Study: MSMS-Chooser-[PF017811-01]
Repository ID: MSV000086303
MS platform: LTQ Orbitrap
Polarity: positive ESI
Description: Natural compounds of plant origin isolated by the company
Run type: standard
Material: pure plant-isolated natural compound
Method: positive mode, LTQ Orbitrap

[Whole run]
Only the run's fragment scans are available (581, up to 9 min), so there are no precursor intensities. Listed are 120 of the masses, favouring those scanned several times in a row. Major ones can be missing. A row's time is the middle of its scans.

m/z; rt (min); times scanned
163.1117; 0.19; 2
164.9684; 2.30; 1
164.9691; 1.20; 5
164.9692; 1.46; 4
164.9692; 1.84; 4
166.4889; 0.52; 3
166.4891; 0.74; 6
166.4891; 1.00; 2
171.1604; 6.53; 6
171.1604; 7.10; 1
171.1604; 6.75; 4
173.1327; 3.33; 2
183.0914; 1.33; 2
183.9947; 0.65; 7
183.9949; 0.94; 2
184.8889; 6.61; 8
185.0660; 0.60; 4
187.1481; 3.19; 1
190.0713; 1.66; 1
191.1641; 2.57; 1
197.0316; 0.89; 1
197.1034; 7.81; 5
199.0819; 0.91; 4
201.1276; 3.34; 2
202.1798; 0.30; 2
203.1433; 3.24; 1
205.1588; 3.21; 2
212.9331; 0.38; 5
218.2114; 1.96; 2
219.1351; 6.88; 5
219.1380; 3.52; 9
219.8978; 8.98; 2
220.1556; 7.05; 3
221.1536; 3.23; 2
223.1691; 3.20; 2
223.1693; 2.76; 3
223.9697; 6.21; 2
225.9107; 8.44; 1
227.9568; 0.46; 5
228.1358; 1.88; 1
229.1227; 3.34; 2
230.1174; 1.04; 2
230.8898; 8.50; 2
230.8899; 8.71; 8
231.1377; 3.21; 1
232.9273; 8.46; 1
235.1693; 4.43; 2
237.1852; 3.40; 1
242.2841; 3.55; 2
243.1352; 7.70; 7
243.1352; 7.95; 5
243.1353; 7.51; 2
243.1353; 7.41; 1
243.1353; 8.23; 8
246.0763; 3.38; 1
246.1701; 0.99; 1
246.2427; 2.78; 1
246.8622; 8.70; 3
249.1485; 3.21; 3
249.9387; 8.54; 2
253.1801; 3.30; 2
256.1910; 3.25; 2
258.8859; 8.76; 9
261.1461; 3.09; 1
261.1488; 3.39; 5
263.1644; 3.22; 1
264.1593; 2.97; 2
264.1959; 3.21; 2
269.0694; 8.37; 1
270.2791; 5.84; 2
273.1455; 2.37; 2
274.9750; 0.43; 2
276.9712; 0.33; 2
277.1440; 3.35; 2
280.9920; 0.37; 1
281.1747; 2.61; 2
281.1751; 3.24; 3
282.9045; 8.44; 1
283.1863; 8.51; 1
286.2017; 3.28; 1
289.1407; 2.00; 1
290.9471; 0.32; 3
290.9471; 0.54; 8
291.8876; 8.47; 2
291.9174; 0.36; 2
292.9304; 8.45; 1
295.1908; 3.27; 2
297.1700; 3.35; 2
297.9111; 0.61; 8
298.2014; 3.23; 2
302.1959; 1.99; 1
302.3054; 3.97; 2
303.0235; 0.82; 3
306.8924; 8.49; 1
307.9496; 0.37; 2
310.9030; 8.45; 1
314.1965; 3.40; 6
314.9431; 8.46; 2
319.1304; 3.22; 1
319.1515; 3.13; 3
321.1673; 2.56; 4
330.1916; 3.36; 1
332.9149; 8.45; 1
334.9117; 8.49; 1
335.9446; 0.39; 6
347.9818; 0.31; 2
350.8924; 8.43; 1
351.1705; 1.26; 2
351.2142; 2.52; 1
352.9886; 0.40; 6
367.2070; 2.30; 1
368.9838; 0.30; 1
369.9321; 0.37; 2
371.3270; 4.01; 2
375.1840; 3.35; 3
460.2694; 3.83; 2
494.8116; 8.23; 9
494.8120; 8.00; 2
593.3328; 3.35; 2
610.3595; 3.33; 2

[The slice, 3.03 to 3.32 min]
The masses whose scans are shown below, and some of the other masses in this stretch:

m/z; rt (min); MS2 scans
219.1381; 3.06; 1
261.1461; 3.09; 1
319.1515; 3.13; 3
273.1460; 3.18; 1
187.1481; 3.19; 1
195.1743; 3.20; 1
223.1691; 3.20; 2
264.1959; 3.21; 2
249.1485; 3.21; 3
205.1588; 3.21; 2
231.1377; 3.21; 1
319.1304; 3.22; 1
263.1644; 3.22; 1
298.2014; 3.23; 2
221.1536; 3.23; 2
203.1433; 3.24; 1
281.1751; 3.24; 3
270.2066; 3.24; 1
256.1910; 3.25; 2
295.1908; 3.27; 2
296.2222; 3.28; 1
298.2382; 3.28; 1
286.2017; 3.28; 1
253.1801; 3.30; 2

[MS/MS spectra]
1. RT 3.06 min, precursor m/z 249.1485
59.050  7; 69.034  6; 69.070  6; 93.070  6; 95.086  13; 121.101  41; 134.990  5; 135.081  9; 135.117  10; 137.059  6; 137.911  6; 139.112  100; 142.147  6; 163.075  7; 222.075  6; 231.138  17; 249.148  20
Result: Composition C15H21O3+; not identified further.
Peak formulas, by exact mass: 249.148 C15H21O3+ precursor | 231.138 C15H19O2+ (H2O lost) | 163.075 C10H11O2+ (C5H10O lost) | 139.112 C9H15O+ (C6H6O2 lost) | 137.059 C8H9O2+ (C7H12O lost) | 135.117 C10H15+ (C5H6O3 lost) | 135.081 C9H11O+ (C6H10O2 lost) | 121.101 C9H13+ (C6H8O3 lost) | 95.086 C7H11+ (C8H10O3 lost) | 93.070 C7H9+ (C8H12O3 lost) | 69.070 C5H9+ (C10H12O3 lost) | 69.034 C4H5O+ (C11H16O2 lost) | 59.050 C3H7O+ (C12H14O2 lost)

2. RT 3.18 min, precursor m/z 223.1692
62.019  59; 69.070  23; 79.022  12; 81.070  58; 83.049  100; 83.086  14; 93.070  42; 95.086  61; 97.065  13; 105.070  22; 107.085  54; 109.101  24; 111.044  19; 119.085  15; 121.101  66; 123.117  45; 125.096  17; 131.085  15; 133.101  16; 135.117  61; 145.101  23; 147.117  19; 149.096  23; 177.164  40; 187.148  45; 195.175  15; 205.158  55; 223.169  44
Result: Composition C14H23O2+; not identified further.
Peak formulas, by exact mass: 223.169 C14H23O2+ precursor | 205.158 C14H21O+ (H2O lost) | 195.175 C13H23O+ (CO lost) | 187.148 C14H19+ (2 H2O lost) | 177.164 C13H21+ (CH2O2 lost) | 149.096 C10H13O+ (C4H10O lost) | 147.117 C11H15+ (C3H8O2 lost) | 145.101 C11H13+ | 135.117 C10H15+ (C4H8O2 lost) | 133.101 C10H13+ (C4H10O2 lost) | 125.096 C8H13O+ (C6H10O lost) | 123.117 C9H15+ (C5H8O2 lost) | 121.101 C9H13+ (C5H10O2 lost) | 119.085 C9H11+ (C5H12O2 lost) | 111.044 C6H7O2+ (C8H16 lost) | 109.101 C8H13+ (C6H10O2 lost) | 107.085 C8H11+ (C6H12O2 lost) | 105.070 C8H9+ (C6H14O2 lost) | 97.065 C6H9O+ (C8H14O lost) | 95.086 C7H11+ (C7H12O2 lost) | 93.070 C7H9+ (C7H14O2 lost) | 83.086 C6H11+ (C8H12O2 lost) | 83.049 C5H7O+ (C9H16O lost) | 81.070 C6H9+ (C8H14O2 lost) | 69.070 C5H9+ (C9H14O2 lost)

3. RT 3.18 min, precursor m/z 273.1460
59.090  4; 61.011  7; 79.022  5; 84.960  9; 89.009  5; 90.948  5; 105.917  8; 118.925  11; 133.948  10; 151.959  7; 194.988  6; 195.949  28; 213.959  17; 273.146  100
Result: Composition C15H22NaO3+; not identified further. Another ion of the same compound would help confirm this.

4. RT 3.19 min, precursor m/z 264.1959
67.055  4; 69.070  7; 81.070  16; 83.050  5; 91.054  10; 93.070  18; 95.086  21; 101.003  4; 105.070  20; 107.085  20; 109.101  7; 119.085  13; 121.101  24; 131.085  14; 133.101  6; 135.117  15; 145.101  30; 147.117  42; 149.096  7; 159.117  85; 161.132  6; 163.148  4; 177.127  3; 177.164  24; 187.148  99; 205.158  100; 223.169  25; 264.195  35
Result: Composition C16H26NO2+; not identified further.
Peak formulas, by exact mass: 264.195 C16H26NO2+ precursor | 223.169 C14H23O2+ (C2H3N lost) | 205.158 C14H21O+ (C2H5NO lost) | 187.148 C14H19+ (C2H7NO2 lost) | 177.164 C13H21+ (C3H5NO2 lost) | 163.148 C12H19+ (C4H7NO2 lost) | 161.132 C12H17+ (C4H9NO2 lost) | 159.117 C12H15+ (C4H11NO2 lost) | 149.096 C10H13O+ (C6H13NO lost) | 147.117 C11H15+ (C5H11NO2 lost) | 145.101 C11H13+ (C5H13NO2 lost) | 135.117 C10H15+ (C6H11NO2 lost) | 133.101 C10H13+ (C6H13NO2 lost) | 131.085 C10H11+ (C6H15NO2 lost) | 121.101 C9H13+ (C7H13NO2 lost) | 119.085 C9H11+ (C7H15NO2 lost) | 109.101 C8H13+ (C8H13NO2 lost) | 107.085 C8H11+ (C8H15NO2 lost) | 105.070 C8H9+ (C8H17NO2 lost) | 95.086 C7H11+ (C9H15NO2 lost) | 93.070 C7H9+ (C9H17NO2 lost) | 91.054 C7H7+ (C9H19NO2 lost) | 83.050 C5H7O+ (C11H19NO lost) | 81.070 C6H9+ (C10H17NO2 lost) | 69.070 C5H9+ (C11H17NO2 lost)

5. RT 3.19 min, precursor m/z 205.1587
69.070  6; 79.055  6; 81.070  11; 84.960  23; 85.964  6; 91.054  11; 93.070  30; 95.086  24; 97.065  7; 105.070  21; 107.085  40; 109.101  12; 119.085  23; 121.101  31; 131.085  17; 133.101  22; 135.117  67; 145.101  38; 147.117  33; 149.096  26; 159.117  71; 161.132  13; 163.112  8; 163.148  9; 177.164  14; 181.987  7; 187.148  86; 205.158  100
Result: Level 3: related to the [M+H-H2O]+ ion of 2-Methyl-6-methylidene-9-propan-2-yl-11-oxatricyclo[6.2.1.01,5]undecan-8-ol, C=C1CC2(O)OC3(CC2C(C)C)C(C)CCC13, with -CH2 (-14.0157 Da). That gives C14H21O+. The scaffold is a hypothesis.
Peak formulas, by exact mass: 205.158 C14H21O+ precursor | 187.148 C14H19+ (H2O lost) | 177.164 C13H21+ (CO lost) | 163.112 C11H15O+ (C3H6 lost) | 161.132 C12H17+ (C2H4O lost) | 159.117 C12H15+ (C2H6O lost) | 149.096 C10H13O+ (C4H8 lost) | 147.117 C11H15+ (C3H6O lost) | 145.101 C11H13+ (C3H8O lost) | 135.117 C10H15+ (C4H6O lost) | 133.101 C10H13+ (C4H8O lost) | 131.085 C10H11+ (C4H10O lost) | 121.101 C9H13+ (C5H8O lost) | 119.085 C9H11+ (C5H10O lost) | 109.101 C8H13+ (C6H8O lost) | 107.085 C8H11+ (C6H10O lost) | 105.070 C8H9+ (C6H12O lost) | 97.065 C6H9O+ (C8H12 lost) | 95.086 C7H11+ (C7H10O lost) | 93.070 C7H9+ (C7H12O lost) | 91.054 C7H7+ (C7H14O lost) | 81.070 C6H9+ (C8H12O lost) | 79.055 C6H7+ (C8H14O lost) | 69.070 C5H9+ (C9H12O lost)

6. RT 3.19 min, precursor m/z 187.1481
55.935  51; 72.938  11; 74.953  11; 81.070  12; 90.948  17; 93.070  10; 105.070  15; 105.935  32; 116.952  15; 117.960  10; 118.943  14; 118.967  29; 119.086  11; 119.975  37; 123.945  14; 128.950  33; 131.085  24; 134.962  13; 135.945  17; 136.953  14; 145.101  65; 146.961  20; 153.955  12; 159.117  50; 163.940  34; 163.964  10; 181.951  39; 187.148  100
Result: Composition C14H19+; not identified further. Another ion of the same compound would help confirm this. Much of the strong signal is not assigned to this ion.

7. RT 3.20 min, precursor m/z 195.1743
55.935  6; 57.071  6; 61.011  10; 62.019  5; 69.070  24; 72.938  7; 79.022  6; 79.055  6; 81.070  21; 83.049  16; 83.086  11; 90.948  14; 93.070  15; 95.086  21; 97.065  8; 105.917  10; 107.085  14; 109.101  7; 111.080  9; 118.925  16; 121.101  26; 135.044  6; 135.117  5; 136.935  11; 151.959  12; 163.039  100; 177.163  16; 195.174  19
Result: Composition C13H23O+; not identified further.
Peak formulas, by exact mass: 195.174 C13H23O+ precursor | 177.163 C13H21+ (H2O lost) | 135.117 C10H15+ (C3H8O lost) | 121.101 C9H13+ (C4H10O lost) | 111.080 C7H11O+ (C6H12 lost) | 109.101 C8H13+ (C5H10O lost) | 107.085 C8H11+ (C5H12O lost) | 97.065 C6H9O+ (C7H14 lost) | 95.086 C7H11+ (C6H12O lost) | 93.070 C7H9+ (C6H14O lost) | 83.086 C6H11+ (C7H12O lost) | 83.049 C5H7O+ (C8H16 lost) | 81.070 C6H9+ (C7H14O lost) | 79.055 C6H7+ (C7H16O lost) | 69.070 C5H9+ (C8H14O lost) | 57.071 C4H9+ (C9H14O lost)

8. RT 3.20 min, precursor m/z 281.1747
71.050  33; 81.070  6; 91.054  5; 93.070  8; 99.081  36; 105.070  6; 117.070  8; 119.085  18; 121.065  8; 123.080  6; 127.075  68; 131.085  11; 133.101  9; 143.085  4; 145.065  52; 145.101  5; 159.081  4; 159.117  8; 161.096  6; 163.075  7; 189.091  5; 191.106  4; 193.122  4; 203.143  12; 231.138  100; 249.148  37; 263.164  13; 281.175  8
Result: Composition C16H25O4+; not identified further.
Peak formulas, by exact mass: 281.175 C16H25O4+ precursor | 263.164 C16H23O3+ (H2O lost) | 249.148 C15H21O3+ (CH4O lost) | 231.138 C15H19O2+ | 203.143 C14H19O+ (C2H6O3 lost) | 163.075 C10H11O2+ (C6H14O2 lost) | 161.096 C11H13O+ (C5H12O3 lost) | 159.117 C12H15+ (C4H10O4 lost) | 145.101 C11H13+ (C5H12O4 lost) | 145.065 C10H9O+ | 143.085 C11H11+ | 133.101 C10H13+ (C6H12O4 lost) | 131.085 C10H11+ (C6H14O4 lost) | 127.075 C7H11O2+ (C9H14O2 lost) | 123.080 C8H11O+ (C8H14O3 lost) | 121.065 C8H9O+ (C8H16O3 lost) | 119.085 C9H11+ (C7H14O4 lost) | 117.070 C9H9+ (C7H16O4 lost) | 105.070 C8H9+ (C8H16O4 lost) | 99.081 C6H11O+ (C10H14O3 lost) | 93.070 C7H9+ (C9H16O4 lost) | 91.054 C7H7+ (C9H18O4 lost) | 81.070 C6H9+ | 71.050 C4H7O+

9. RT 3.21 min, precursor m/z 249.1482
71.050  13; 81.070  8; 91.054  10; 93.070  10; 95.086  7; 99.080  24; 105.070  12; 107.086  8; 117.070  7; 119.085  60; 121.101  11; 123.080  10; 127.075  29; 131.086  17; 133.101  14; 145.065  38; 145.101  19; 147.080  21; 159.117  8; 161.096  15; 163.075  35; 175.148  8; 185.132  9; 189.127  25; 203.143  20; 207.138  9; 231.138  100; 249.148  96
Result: Composition C15H21O3+; not identified further.
Peak formulas, by exact mass: 249.148 C15H21O3+ precursor | 231.138 C15H19O2+ (H2O lost) | 207.138 C13H19O2+ (C2H2O lost) | 203.143 C14H19O+ (CH2O2 lost) | 189.127 C13H17O+ (C2H4O2 lost) | 185.132 C14H17+ (CH2O2 + H2O lost) | 175.148 C13H19+ (C2H2O3 lost) | 163.075 C10H11O2+ (C5H10O lost) | 161.096 C11H13O+ (C4H8O2 lost) | 159.117 C12H15+ (C3H6O3 lost) | 147.080 C10H11O+ (C5H10O2 lost) | 145.101 C11H13+ (C4H8O3 lost) | 145.065 C10H9O+ (C5H12O2 lost) | 133.101 C10H13+ (C5H8O3 lost) | 131.086 C10H11+ (C5H10O3 lost) | 127.075 C7H11O2+ (C8H10O lost) | 123.080 C8H11O+ (C7H10O2 lost) | 121.101 C9H13+ (C6H8O3 lost) | 119.085 C9H11+ (C6H10O3 lost) | 117.070 C9H9+ (C6H12O3 lost) | 107.086 C8H11+ (C7H10O3 lost) | 105.070 C8H9+ (C7H12O3 lost) | 99.080 C6H11O+ (C9H10O2 lost) | 95.086 C7H11+ (C8H10O3 lost) | 93.070 C7H9+ (C8H12O3 lost) | 91.054 C7H7+ (C8H14O3 lost) | 81.070 C6H9+ (C9H12O3 lost) | 71.050 C4H7O+ (C11H14O2 lost)

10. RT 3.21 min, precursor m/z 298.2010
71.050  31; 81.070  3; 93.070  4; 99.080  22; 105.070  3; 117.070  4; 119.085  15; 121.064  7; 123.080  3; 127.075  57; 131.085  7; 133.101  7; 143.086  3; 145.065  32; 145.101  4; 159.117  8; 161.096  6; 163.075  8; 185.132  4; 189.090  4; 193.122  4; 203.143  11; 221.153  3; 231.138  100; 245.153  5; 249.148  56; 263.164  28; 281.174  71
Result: C16H28NO4+; most likely C16H24O4 as [M+NH4]+. No structure assigned.
Peak formulas, by exact mass: 281.174 C16H25O4+ (NH3 lost) | 263.164 C16H23O3+ (H2O + NH3 lost) | 249.148 C15H21O3+ | 245.153 C16H21O2+ (2 H2O + NH3 lost) | 231.138 C15H19O2+ | 203.143 C14H19O+ | 163.075 C10H11O2+ | 161.096 C11H13O+ | 159.117 C12H15+ | 145.101 C11H13+ | 145.065 C10H9O+ | 133.101 C10H13+ (C6H15NO4 lost) | 131.085 C10H11+ | 127.075 C7H11O2+ (C9H17NO2 lost) | 121.064 C8H9O+ (C8H19NO3 lost) | 119.085 C9H11+ (C7H17NO4 lost) | 99.080 C6H11O+ (C10H17NO3 lost) | 93.070 C7H9+ | 71.050 C4H7O+

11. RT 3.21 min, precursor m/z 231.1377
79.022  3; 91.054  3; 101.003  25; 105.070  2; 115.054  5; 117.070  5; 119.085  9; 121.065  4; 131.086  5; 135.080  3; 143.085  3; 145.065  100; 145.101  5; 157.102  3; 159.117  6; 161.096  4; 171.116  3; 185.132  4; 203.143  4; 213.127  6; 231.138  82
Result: Composition C15H19O2+; not identified further.
Peak formulas, by exact mass: 231.138 C15H19O2+ precursor | 213.127 C15H17O+ (H2O lost) | 185.132 C14H17+ (CH2O2 lost) | 161.096 C11H13O+ (C4H6O lost) | 159.117 C12H15+ (C3H4O2 lost) | 145.101 C11H13+ (C4H6O2 lost) | 145.065 C10H9O+ (C5H10O lost) | 131.086 C10H11+ (C5H8O2 lost) | 119.085 C9H11+ (C6H8O2 lost) | 117.070 C9H9+ (C6H10O2 lost) | 115.054 C9H7+ (C6H12O2 lost)

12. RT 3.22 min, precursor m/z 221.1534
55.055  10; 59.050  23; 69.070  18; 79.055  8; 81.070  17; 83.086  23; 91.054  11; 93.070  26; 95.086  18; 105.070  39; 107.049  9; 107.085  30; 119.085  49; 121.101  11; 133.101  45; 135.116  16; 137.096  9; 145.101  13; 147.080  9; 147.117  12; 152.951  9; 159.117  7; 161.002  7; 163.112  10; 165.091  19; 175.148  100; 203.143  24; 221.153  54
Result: Composition C14H21O2+; not identified further.
Peak formulas, by exact mass: 221.153 C14H21O2+ precursor | 203.143 C14H19O+ (H2O lost) | 175.148 C13H19+ (CH2O2 lost) | 165.091 C10H13O2+ (C4H8 lost) | 163.112 C11H15O+ (C3H6O lost) | 159.117 C12H15+ (C2H6O2 lost) | 147.117 C11H15+ (C3H6O2 lost) | 147.080 C10H11O+ (C4H10O lost) | 145.101 C11H13+ (C3H8O2 lost) | 137.096 C9H13O+ (C5H8O lost) | 135.116 C10H15+ (C4H6O2 lost) | 133.101 C10H13+ (C4H8O2 lost) | 121.101 C9H13+ (C5H8O2 lost) | 119.085 C9H11+ (C5H10O2 lost) | 107.085 C8H11+ (C6H10O2 lost) | 107.049 C7H7O+ (C7H14O lost) | 105.070 C8H9+ (C6H12O2 lost) | 95.086 C7H11+ (C7H10O2 lost) | 93.070 C7H9+ (C7H12O2 lost) | 91.054 C7H7+ (C7H14O2 lost) | 83.086 C6H11+ (C8H10O2 lost) | 81.070 C6H9+ (C8H12O2 lost) | 79.055 C6H7+ (C8H14O2 lost) | 69.070 C5H9+ (C9H12O2 lost) | 59.050 C3H7O+ (C11H14O lost) | 55.055 C4H7+ (C10H14O2 lost)

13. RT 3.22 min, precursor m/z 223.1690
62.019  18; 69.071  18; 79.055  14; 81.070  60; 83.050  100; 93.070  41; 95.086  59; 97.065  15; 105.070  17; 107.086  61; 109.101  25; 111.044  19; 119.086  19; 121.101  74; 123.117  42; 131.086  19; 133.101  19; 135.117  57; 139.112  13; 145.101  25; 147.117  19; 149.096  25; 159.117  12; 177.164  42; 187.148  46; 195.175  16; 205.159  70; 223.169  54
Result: Composition C14H23O2+; not identified further.
Peak formulas, by exact mass: 223.169 C14H23O2+ precursor | 205.159 C14H21O+ (H2O lost) | 195.175 C13H23O+ (CO lost) | 187.148 C14H19+ (2 H2O lost) | 177.164 C13H21+ (CH2O2 lost) | 159.117 C12H15+ | 149.096 C10H13O+ (C4H10O lost) | 147.117 C11H15+ (C3H8O2 lost) | 145.101 C11H13+ | 139.112 C9H15O+ (C5H8O lost) | 135.117 C10H15+ (C4H8O2 lost) | 133.101 C10H13+ (C4H10O2 lost) | 123.117 C9H15+ (C5H8O2 lost) | 121.101 C9H13+ (C5H10O2 lost) | 119.086 C9H11+ (C5H12O2 lost) | 111.044 C6H7O2+ (C8H16 lost) | 109.101 C8H13+ (C6H10O2 lost) | 107.086 C8H11+ (C6H12O2 lost) | 105.070 C8H9+ (C6H14O2 lost) | 97.065 C6H9O+ (C8H14O lost) | 95.086 C7H11+ (C7H12O2 lost) | 93.070 C7H9+ (C7H14O2 lost) | 83.050 C5H7O+ (C9H16O lost) | 81.070 C6H9+ (C8H14O2 lost) | 79.055 C6H7+ (C8H16O2 lost) | 69.071 C5H9+ (C9H14O2 lost)

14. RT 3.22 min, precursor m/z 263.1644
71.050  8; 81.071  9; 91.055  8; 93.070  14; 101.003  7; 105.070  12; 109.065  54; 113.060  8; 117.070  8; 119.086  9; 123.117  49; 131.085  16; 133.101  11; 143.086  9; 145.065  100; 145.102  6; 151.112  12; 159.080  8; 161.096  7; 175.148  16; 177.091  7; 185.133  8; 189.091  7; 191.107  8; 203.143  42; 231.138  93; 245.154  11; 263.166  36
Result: Appears at about the same time as scan 10, and together they fit one molecule, C16H24O4, as [M+NH4]+ there and [M+H-H2O]+ here. So this ion is probably C16H23O3+.
Peak formulas, by exact mass: 263.166 C16H23O3+ precursor | 245.154 C16H21O2+ (H2O lost) | 231.138 C15H19O2+ (CH4O lost) | 203.143 C14H19O+ (C2H4O2 lost) | 191.107 C12H15O2+ (C4H8O lost) | 189.091 C12H13O2+ (C4H10O lost) | 185.133 C14H17+ (C2H6O3 lost) | 177.091 C11H13O2+ (C5H10O lost) | 175.148 C13H19+ (C3H4O3 lost) | 161.096 C11H13O+ (C5H10O2 lost) | 159.080 C11H11O+ (C5H12O2 lost) | 151.112 C10H15O+ (C6H8O2 lost) | 145.102 C11H13+ (C5H10O3 lost) | 145.065 C10H9O+ (C6H14O2 lost) | 143.086 C11H11+ (C5H12O3 lost) | 133.101 C10H13+ (C6H10O3 lost) | 131.085 C10H11+ (C6H12O3 lost) | 123.117 C9H15+ (C7H8O3 lost) | 119.086 C9H11+ (C7H12O3 lost) | 117.070 C9H9+ (C7H14O3 lost) | 113.060 C6H9O2+ (C10H14O lost) | 109.065 C7H9O+ (C9H14O2 lost) | 105.070 C8H9+ (C8H14O3 lost) | 93.070 C7H9+ (C9H14O3 lost) | 91.055 C7H7+ (C9H16O3 lost) | 81.071 C6H9+ (C10H14O3 lost) | 71.050 C4H7O+ (C12H16O2 lost)

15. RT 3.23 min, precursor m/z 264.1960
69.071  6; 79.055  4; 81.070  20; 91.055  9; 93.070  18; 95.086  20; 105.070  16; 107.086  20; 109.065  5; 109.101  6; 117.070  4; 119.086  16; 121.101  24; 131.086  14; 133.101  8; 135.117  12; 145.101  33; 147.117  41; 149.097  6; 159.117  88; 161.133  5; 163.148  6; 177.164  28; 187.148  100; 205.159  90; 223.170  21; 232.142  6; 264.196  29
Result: Composition C16H26NO2+; not identified further.
Peak formulas, by exact mass: 264.196 C16H26NO2+ precursor | 223.170 C14H23O2+ (C2H3N lost) | 205.159 C14H21O+ (C2H5NO lost) | 187.148 C14H19+ (C2H7NO2 lost) | 177.164 C13H21+ (C3H5NO2 lost) | 163.148 C12H19+ (C4H7NO2 lost) | 161.133 C12H17+ (C4H9NO2 lost) | 159.117 C12H15+ (C4H11NO2 lost) | 149.097 C10H13O+ (C6H13NO lost) | 147.117 C11H15+ (C5H11NO2 lost) | 145.101 C11H13+ (C5H13NO2 lost) | 135.117 C10H15+ (C6H11NO2 lost) | 133.101 C10H13+ (C6H13NO2 lost) | 131.086 C10H11+ (C6H15NO2 lost) | 121.101 C9H13+ (C7H13NO2 lost) | 119.086 C9H11+ (C7H15NO2 lost) | 117.070 C9H9+ (C7H17NO2 lost) | 109.101 C8H13+ (C8H13NO2 lost) | 109.065 C7H9O+ (C9H17NO lost) | 107.086 C8H11+ (C8H15NO2 lost) | 105.070 C8H9+ (C8H17NO2 lost) | 95.086 C7H11+ (C9H15NO2 lost) | 93.070 C7H9+ (C9H17NO2 lost) | 91.055 C7H7+ (C9H19NO2 lost) | 81.070 C6H9+ (C10H17NO2 lost) | 79.055 C6H7+ (C10H19NO2 lost) | 69.071 C5H9+ (C11H17NO2 lost)

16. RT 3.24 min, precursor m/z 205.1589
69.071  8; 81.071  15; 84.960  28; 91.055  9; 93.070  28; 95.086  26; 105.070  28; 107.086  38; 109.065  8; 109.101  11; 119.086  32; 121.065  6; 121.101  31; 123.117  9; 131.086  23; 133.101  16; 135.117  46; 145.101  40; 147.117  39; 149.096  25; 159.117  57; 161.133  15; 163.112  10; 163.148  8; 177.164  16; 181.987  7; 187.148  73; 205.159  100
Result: Level 3: related to the [M+H-H2O]+ ion of 1-methyl-4-(6-methylhept-5-en-2-yl)-2,3-dioxabicyclo[2.2.2]oct-5-ene, CC(C)=CCCC(C)C12C=CC(C)(CC1)OO2, with -CH2 (-14.0157 Da). Ion formula C14H21O+. Treat the relationship as a lead only.
Peak formulas, by exact mass: 205.159 C14H21O+ precursor | 187.148 C14H19+ (H2O lost) | 177.164 C13H21+ (CO lost) | 163.148 C12H19+ (C2H2O lost) | 163.112 C11H15O+ (C3H6 lost) | 161.133 C12H17+ (C2H4O lost) | 159.117 C12H15+ (C2H6O lost) | 149.096 C10H13O+ (C4H8 lost) | 147.117 C11H15+ (C3H6O lost) | 145.101 C11H13+ (C3H8O lost) | 135.117 C10H15+ (C4H6O lost) | 133.101 C10H13+ (C4H8O lost) | 131.086 C10H11+ (C4H10O lost) | 123.117 C9H15+ (C5H6O lost) | 121.101 C9H13+ (C5H8O lost) | 121.065 C8H9O+ (C6H12 lost) | 119.086 C9H11+ (C5H10O lost) | 109.101 C8H13+ (C6H8O lost) | 109.065 C7H9O+ (C7H12 lost) | 107.086 C8H11+ (C6H10O lost) | 105.070 C8H9+ (C6H12O lost) | 95.086 C7H11+ (C7H10O lost) | 93.070 C7H9+ (C7H12O lost) | 91.055 C7H7+ (C7H14O lost) | 81.071 C6H9+ (C8H12O lost) | 69.071 C5H9+ (C9H12O lost)

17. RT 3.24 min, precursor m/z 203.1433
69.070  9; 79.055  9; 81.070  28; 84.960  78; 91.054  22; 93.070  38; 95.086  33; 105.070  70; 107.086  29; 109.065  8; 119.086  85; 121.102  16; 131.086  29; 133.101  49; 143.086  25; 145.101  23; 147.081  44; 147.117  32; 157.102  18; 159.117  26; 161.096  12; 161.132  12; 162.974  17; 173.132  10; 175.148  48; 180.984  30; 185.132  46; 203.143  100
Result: Composition C14H19O+; not identified further.
Peak formulas, by exact mass: 203.143 C14H19O+ precursor | 185.132 C14H17+ (H2O lost) | 175.148 C13H19+ (CO lost) | 173.132 C13H17+ (CH2O lost) | 161.132 C12H17+ (C2H2O lost) | 161.096 C11H13O+ (C3H6 lost) | 159.117 C12H15+ (C2H4O lost) | 157.102 C12H13+ (C2H6O lost) | 147.117 C11H15+ (C3H4O lost) | 147.081 C10H11O+ (C4H8 lost) | 145.101 C11H13+ (C3H6O lost) | 143.086 C11H11+ (C3H8O lost) | 133.101 C10H13+ (C4H6O lost) | 131.086 C10H11+ (C4H8O lost) | 121.102 C9H13+ (C5H6O lost) | 119.086 C9H11+ (C5H8O lost) | 109.065 C7H9O+ (C7H10 lost) | 107.086 C8H11+ (C6H8O lost) | 105.070 C8H9+ (C6H10O lost) | 95.086 C7H11+ (C7H8O lost) | 93.070 C7H9+ (C7H10O lost) | 91.054 C7H7+ (C7H12O lost) | 81.070 C6H9+ (C8H10O lost) | 79.055 C6H7+ (C8H12O lost) | 69.070 C5H9+ (C9H10O lost)

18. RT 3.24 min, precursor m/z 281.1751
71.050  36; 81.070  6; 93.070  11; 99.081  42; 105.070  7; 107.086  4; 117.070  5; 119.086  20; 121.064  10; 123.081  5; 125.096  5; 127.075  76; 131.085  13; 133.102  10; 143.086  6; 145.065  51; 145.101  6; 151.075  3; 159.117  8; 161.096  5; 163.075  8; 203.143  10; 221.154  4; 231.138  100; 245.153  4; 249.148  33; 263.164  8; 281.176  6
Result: Appears at about the same time as scan 10, and together they fit one molecule, C16H24O4, as [M+NH4]+ there and [M+H]+ here. The ion is then C16H25O4+.
Peak formulas, by exact mass: 281.176 C16H25O4+ precursor | 263.164 C16H23O3+ (H2O lost) | 249.148 C15H21O3+ (CH4O lost) | 245.153 C16H21O2+ (2 H2O lost) | 231.138 C15H19O2+ | 203.143 C14H19O+ (C2H6O3 lost) | 163.075 C10H11O2+ (C6H14O2 lost) | 161.096 C11H13O+ (C5H12O3 lost) | 159.117 C12H15+ (C4H10O4 lost) | 145.101 C11H13+ (C5H12O4 lost) | 145.065 C10H9O+ | 143.086 C11H11+ | 133.102 C10H13+ (C6H12O4 lost) | 131.085 C10H11+ (C6H14O4 lost) | 127.075 C7H11O2+ (C9H14O2 lost) | 125.096 C8H13O+ (C8H12O3 lost) | 123.081 C8H11O+ (C8H14O3 lost) | 121.064 C8H9O+ (C8H16O3 lost) | 119.086 C9H11+ (C7H14O4 lost) | 117.070 C9H9+ (C7H16O4 lost) | 105.070 C8H9+ (C8H16O4 lost) | 99.081 C6H11O+ (C10H14O3 lost) | 93.070 C7H9+ (C9H16O4 lost) | 81.070 C6H9+ | 71.050 C4H7O+

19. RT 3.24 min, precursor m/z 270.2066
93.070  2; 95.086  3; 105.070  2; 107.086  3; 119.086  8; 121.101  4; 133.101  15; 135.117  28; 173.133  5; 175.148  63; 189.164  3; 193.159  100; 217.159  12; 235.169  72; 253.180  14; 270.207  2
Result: C15H28NO3+; most likely C15H24O3 as [M+NH4]+. No structure assigned.
Peak formulas, by exact mass: 270.207 C15H28NO3+ precursor | 253.180 C15H25O3+ (NH3 lost) | 235.169 C15H23O2+ (H2O + NH3 lost) | 217.159 C15H21O+ (2 H2O + NH3 lost) | 193.159 C13H21O+ (C2H7NO2 lost) | 175.148 C13H19+ | 173.133 C13H17+ | 135.117 C10H15+ (C5H13NO3 lost) | 133.101 C10H13+ | 119.086 C9H11+

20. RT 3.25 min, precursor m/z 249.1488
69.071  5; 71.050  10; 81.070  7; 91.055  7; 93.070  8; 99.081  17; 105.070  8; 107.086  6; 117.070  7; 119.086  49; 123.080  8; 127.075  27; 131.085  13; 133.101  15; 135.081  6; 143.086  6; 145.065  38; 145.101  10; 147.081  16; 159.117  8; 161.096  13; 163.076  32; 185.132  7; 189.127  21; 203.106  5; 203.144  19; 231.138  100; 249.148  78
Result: Composition C15H21O3+; not identified further.
Peak formulas, by exact mass: 249.148 C15H21O3+ precursor | 231.138 C15H19O2+ (H2O lost) | 203.144 C14H19O+ (CH2O2 lost) | 203.106 C13H15O2+ (C2H6O lost) | 189.127 C13H17O+ (C2H4O2 lost) | 185.132 C14H17+ (CH2O2 + H2O lost) | 163.076 C10H11O2+ (C5H10O lost) | 161.096 C11H13O+ (C4H8O2 lost) | 159.117 C12H15+ (C3H6O3 lost) | 147.081 C10H11O+ (C5H10O2 lost) | 145.101 C11H13+ (C4H8O3 lost) | 145.065 C10H9O+ (C5H12O2 lost) | 143.086 C11H11+ (C4H10O3 lost) | 135.081 C9H11O+ (C6H10O2 lost) | 133.101 C10H13+ (C5H8O3 lost) | 131.085 C10H11+ (C5H10O3 lost) | 127.075 C7H11O2+ (C8H10O lost) | 123.080 C8H11O+ (C7H10O2 lost) | 119.086 C9H11+ (C6H10O3 lost) | 117.070 C9H9+ (C6H12O3 lost) | 107.086 C8H11+ (C7H10O3 lost) | 105.070 C8H9+ (C7H12O3 lost) | 99.081 C6H11O+ (C9H10O2 lost) | 93.070 C7H9+ (C8H12O3 lost) | 91.055 C7H7+ (C8H14O3 lost) | 81.070 C6H9+ (C9H12O3 lost) | 71.050 C4H7O+ (C11H14O2 lost) | 69.071 C5H9+ (C10H12O3 lost)

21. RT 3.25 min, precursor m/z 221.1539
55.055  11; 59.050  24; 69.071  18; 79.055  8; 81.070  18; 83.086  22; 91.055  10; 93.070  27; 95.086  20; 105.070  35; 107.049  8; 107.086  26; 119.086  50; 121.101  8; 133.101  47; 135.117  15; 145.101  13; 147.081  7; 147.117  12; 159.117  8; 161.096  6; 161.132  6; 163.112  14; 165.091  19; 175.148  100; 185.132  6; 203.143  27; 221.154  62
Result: Composition C14H21O2+; not identified further.
Peak formulas, by exact mass: 221.154 C14H21O2+ precursor | 203.143 C14H19O+ (H2O lost) | 185.132 C14H17+ (2 H2O lost) | 175.148 C13H19+ (CH2O2 lost) | 165.091 C10H13O2+ (C4H8 lost) | 163.112 C11H15O+ (C3H6O lost) | 161.132 C12H17+ (C2H4O2 lost) | 161.096 C11H13O+ (C3H8O lost) | 159.117 C12H15+ (C2H6O2 lost) | 147.117 C11H15+ (C3H6O2 lost) | 147.081 C10H11O+ (C4H10O lost) | 145.101 C11H13+ (C3H8O2 lost) | 135.117 C10H15+ (C4H6O2 lost) | 133.101 C10H13+ (C4H8O2 lost) | 121.101 C9H13+ (C5H8O2 lost) | 119.086 C9H11+ (C5H10O2 lost) | 107.086 C8H11+ (C6H10O2 lost) | 107.049 C7H7O+ (C7H14O lost) | 105.070 C8H9+ (C6H12O2 lost) | 95.086 C7H11+ (C7H10O2 lost) | 93.070 C7H9+ (C7H12O2 lost) | 91.055 C7H7+ (C7H14O2 lost) | 83.086 C6H11+ (C8H10O2 lost) | 81.070 C6H9+ (C8H12O2 lost) | 79.055 C6H7+ (C8H14O2 lost) | 69.071 C5H9+ (C9H12O2 lost) | 59.050 C3H7O+ (C11H14O lost) | 55.055 C4H7+ (C10H14O2 lost)

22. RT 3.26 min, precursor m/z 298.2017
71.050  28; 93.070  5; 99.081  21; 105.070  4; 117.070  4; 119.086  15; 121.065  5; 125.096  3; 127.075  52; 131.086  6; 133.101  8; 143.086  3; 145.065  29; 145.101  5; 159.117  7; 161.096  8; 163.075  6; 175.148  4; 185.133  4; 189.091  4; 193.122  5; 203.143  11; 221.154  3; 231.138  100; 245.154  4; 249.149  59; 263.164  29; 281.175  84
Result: C16H28NO4+; most likely C16H24O4 as [M+NH4]+. No structure assigned.
Peak formulas, by exact mass: 281.175 C16H25O4+ (NH3 lost) | 263.164 C16H23O3+ (H2O + NH3 lost) | 249.149 C15H21O3+ | 245.154 C16H21O2+ (2 H2O + NH3 lost) | 231.138 C15H19O2+ | 203.143 C14H19O+ | 193.122 C12H17O2+ (C4H11NO2 lost) | 175.148 C13H19+ (C3H9NO4 lost) | 163.075 C10H11O2+ | 161.096 C11H13O+ | 159.117 C12H15+ | 145.101 C11H13+ | 145.065 C10H9O+ | 133.101 C10H13+ (C6H15NO4 lost) | 131.086 C10H11+ | 127.075 C7H11O2+ (C9H17NO2 lost) | 121.065 C8H9O+ (C8H19NO3 lost) | 119.086 C9H11+ (C7H17NO4 lost) | 99.081 C6H11O+ (C10H17NO3 lost) | 93.070 C7H9+ | 71.050 C4H7O+

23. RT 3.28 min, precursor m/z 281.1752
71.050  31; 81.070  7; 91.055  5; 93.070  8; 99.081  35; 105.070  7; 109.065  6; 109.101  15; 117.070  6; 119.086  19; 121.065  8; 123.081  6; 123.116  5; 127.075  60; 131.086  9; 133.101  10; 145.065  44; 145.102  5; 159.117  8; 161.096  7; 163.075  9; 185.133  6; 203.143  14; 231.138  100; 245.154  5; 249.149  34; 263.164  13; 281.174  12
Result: Comes out with scan 10, and the two masses fit one molecule, C16H24O4, as [M+NH4]+ there and [M+H]+ here. So this ion is probably C16H25O4+.
Peak formulas, by exact mass: 281.174 C16H25O4+ precursor | 263.164 C16H23O3+ (H2O lost) | 249.149 C15H21O3+ (CH4O lost) | 245.154 C16H21O2+ (2 H2O lost) | 231.138 C15H19O2+ | 203.143 C14H19O+ (C2H6O3 lost) | 185.133 C14H17+ | 163.075 C10H11O2+ (C6H14O2 lost) | 161.096 C11H13O+ (C5H12O3 lost) | 159.117 C12H15+ (C4H10O4 lost) | 145.102 C11H13+ (C5H12O4 lost) | 145.065 C10H9O+ | 133.101 C10H13+ (C6H12O4 lost) | 131.086 C10H11+ (C6H14O4 lost) | 127.075 C7H11O2+ (C9H14O2 lost) | 123.116 C9H15+ (C7H10O4 lost) | 123.081 C8H11O+ (C8H14O3 lost) | 121.065 C8H9O+ (C8H16O3 lost) | 119.086 C9H11+ (C7H14O4 lost) | 117.070 C9H9+ (C7H16O4 lost) | 109.101 C8H13+ (C8H12O4 lost) | 109.065 C7H9O+ (C9H16O3 lost) | 105.070 C8H9+ (C8H16O4 lost) | 99.081 C6H11O+ (C10H14O3 lost) | 93.070 C7H9+ (C9H16O4 lost) | 91.055 C7H7+ (C9H18O4 lost) | 81.070 C6H9+ | 71.050 C4H7O+

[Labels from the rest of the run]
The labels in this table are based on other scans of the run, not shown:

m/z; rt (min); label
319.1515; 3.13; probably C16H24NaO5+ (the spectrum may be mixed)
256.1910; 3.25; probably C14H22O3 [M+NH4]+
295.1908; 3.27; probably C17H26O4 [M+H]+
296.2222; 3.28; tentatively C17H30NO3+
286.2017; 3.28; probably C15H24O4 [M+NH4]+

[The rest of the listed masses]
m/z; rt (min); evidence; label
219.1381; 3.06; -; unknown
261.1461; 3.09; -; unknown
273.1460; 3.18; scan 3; probably C15H22NaO3+
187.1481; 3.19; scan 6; probably C14H19+ (the spectrum may be mixed)
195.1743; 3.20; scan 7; C13H23O+
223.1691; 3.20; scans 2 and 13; C14H23O2+
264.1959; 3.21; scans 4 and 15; C16H26NO2+
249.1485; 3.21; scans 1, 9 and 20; C15H21O3+
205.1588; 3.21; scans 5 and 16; C14H21O+
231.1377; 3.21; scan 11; C15H19O2+
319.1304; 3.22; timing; probably [M+K]+ of the molecule that gives 298.2014 (C16H24O4)
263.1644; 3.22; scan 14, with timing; probably [M+H-H2O]+ of the molecule that gives 298.2014 (C16H24O4)
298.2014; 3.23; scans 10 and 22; probably C16H24O4 [M+NH4]+
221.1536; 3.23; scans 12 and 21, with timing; probably [M+H-H2O]+ of the molecule that gives 256.1910 (C14H22O3)
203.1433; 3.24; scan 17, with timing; probably [M+H-2H2O]+ of the molecule that gives 256.1910 (C14H22O3)
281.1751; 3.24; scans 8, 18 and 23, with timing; probably [M+H]+ of the molecule that gives 298.2014 (C16H24O4)
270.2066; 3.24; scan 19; probably C15H24O3 [M+NH4]+
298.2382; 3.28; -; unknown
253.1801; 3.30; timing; probably [M+H]+ of the molecule that gives 270.2066 (C15H24O3)

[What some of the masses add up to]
- At 3.23 min, 4 masses probably come from one molecule, C16H24O4: 298.2014 [M+NH4]+, 281.1751 [M+H]+, 319.1304 [M+K]+ and 263.1644 [M+H-H2O]+.
- At 3.24 min, 2 masses probably come from one molecule, C15H24O3: 270.2066 [M+NH4]+ and 253.1801 [M+H]+.
- At 3.25 min, 3 masses probably come from one molecule, C14H22O3: 256.1910 [M+NH4]+, 221.1536 [M+H-H2O]+ and 203.1433 [M+H-2H2O]+.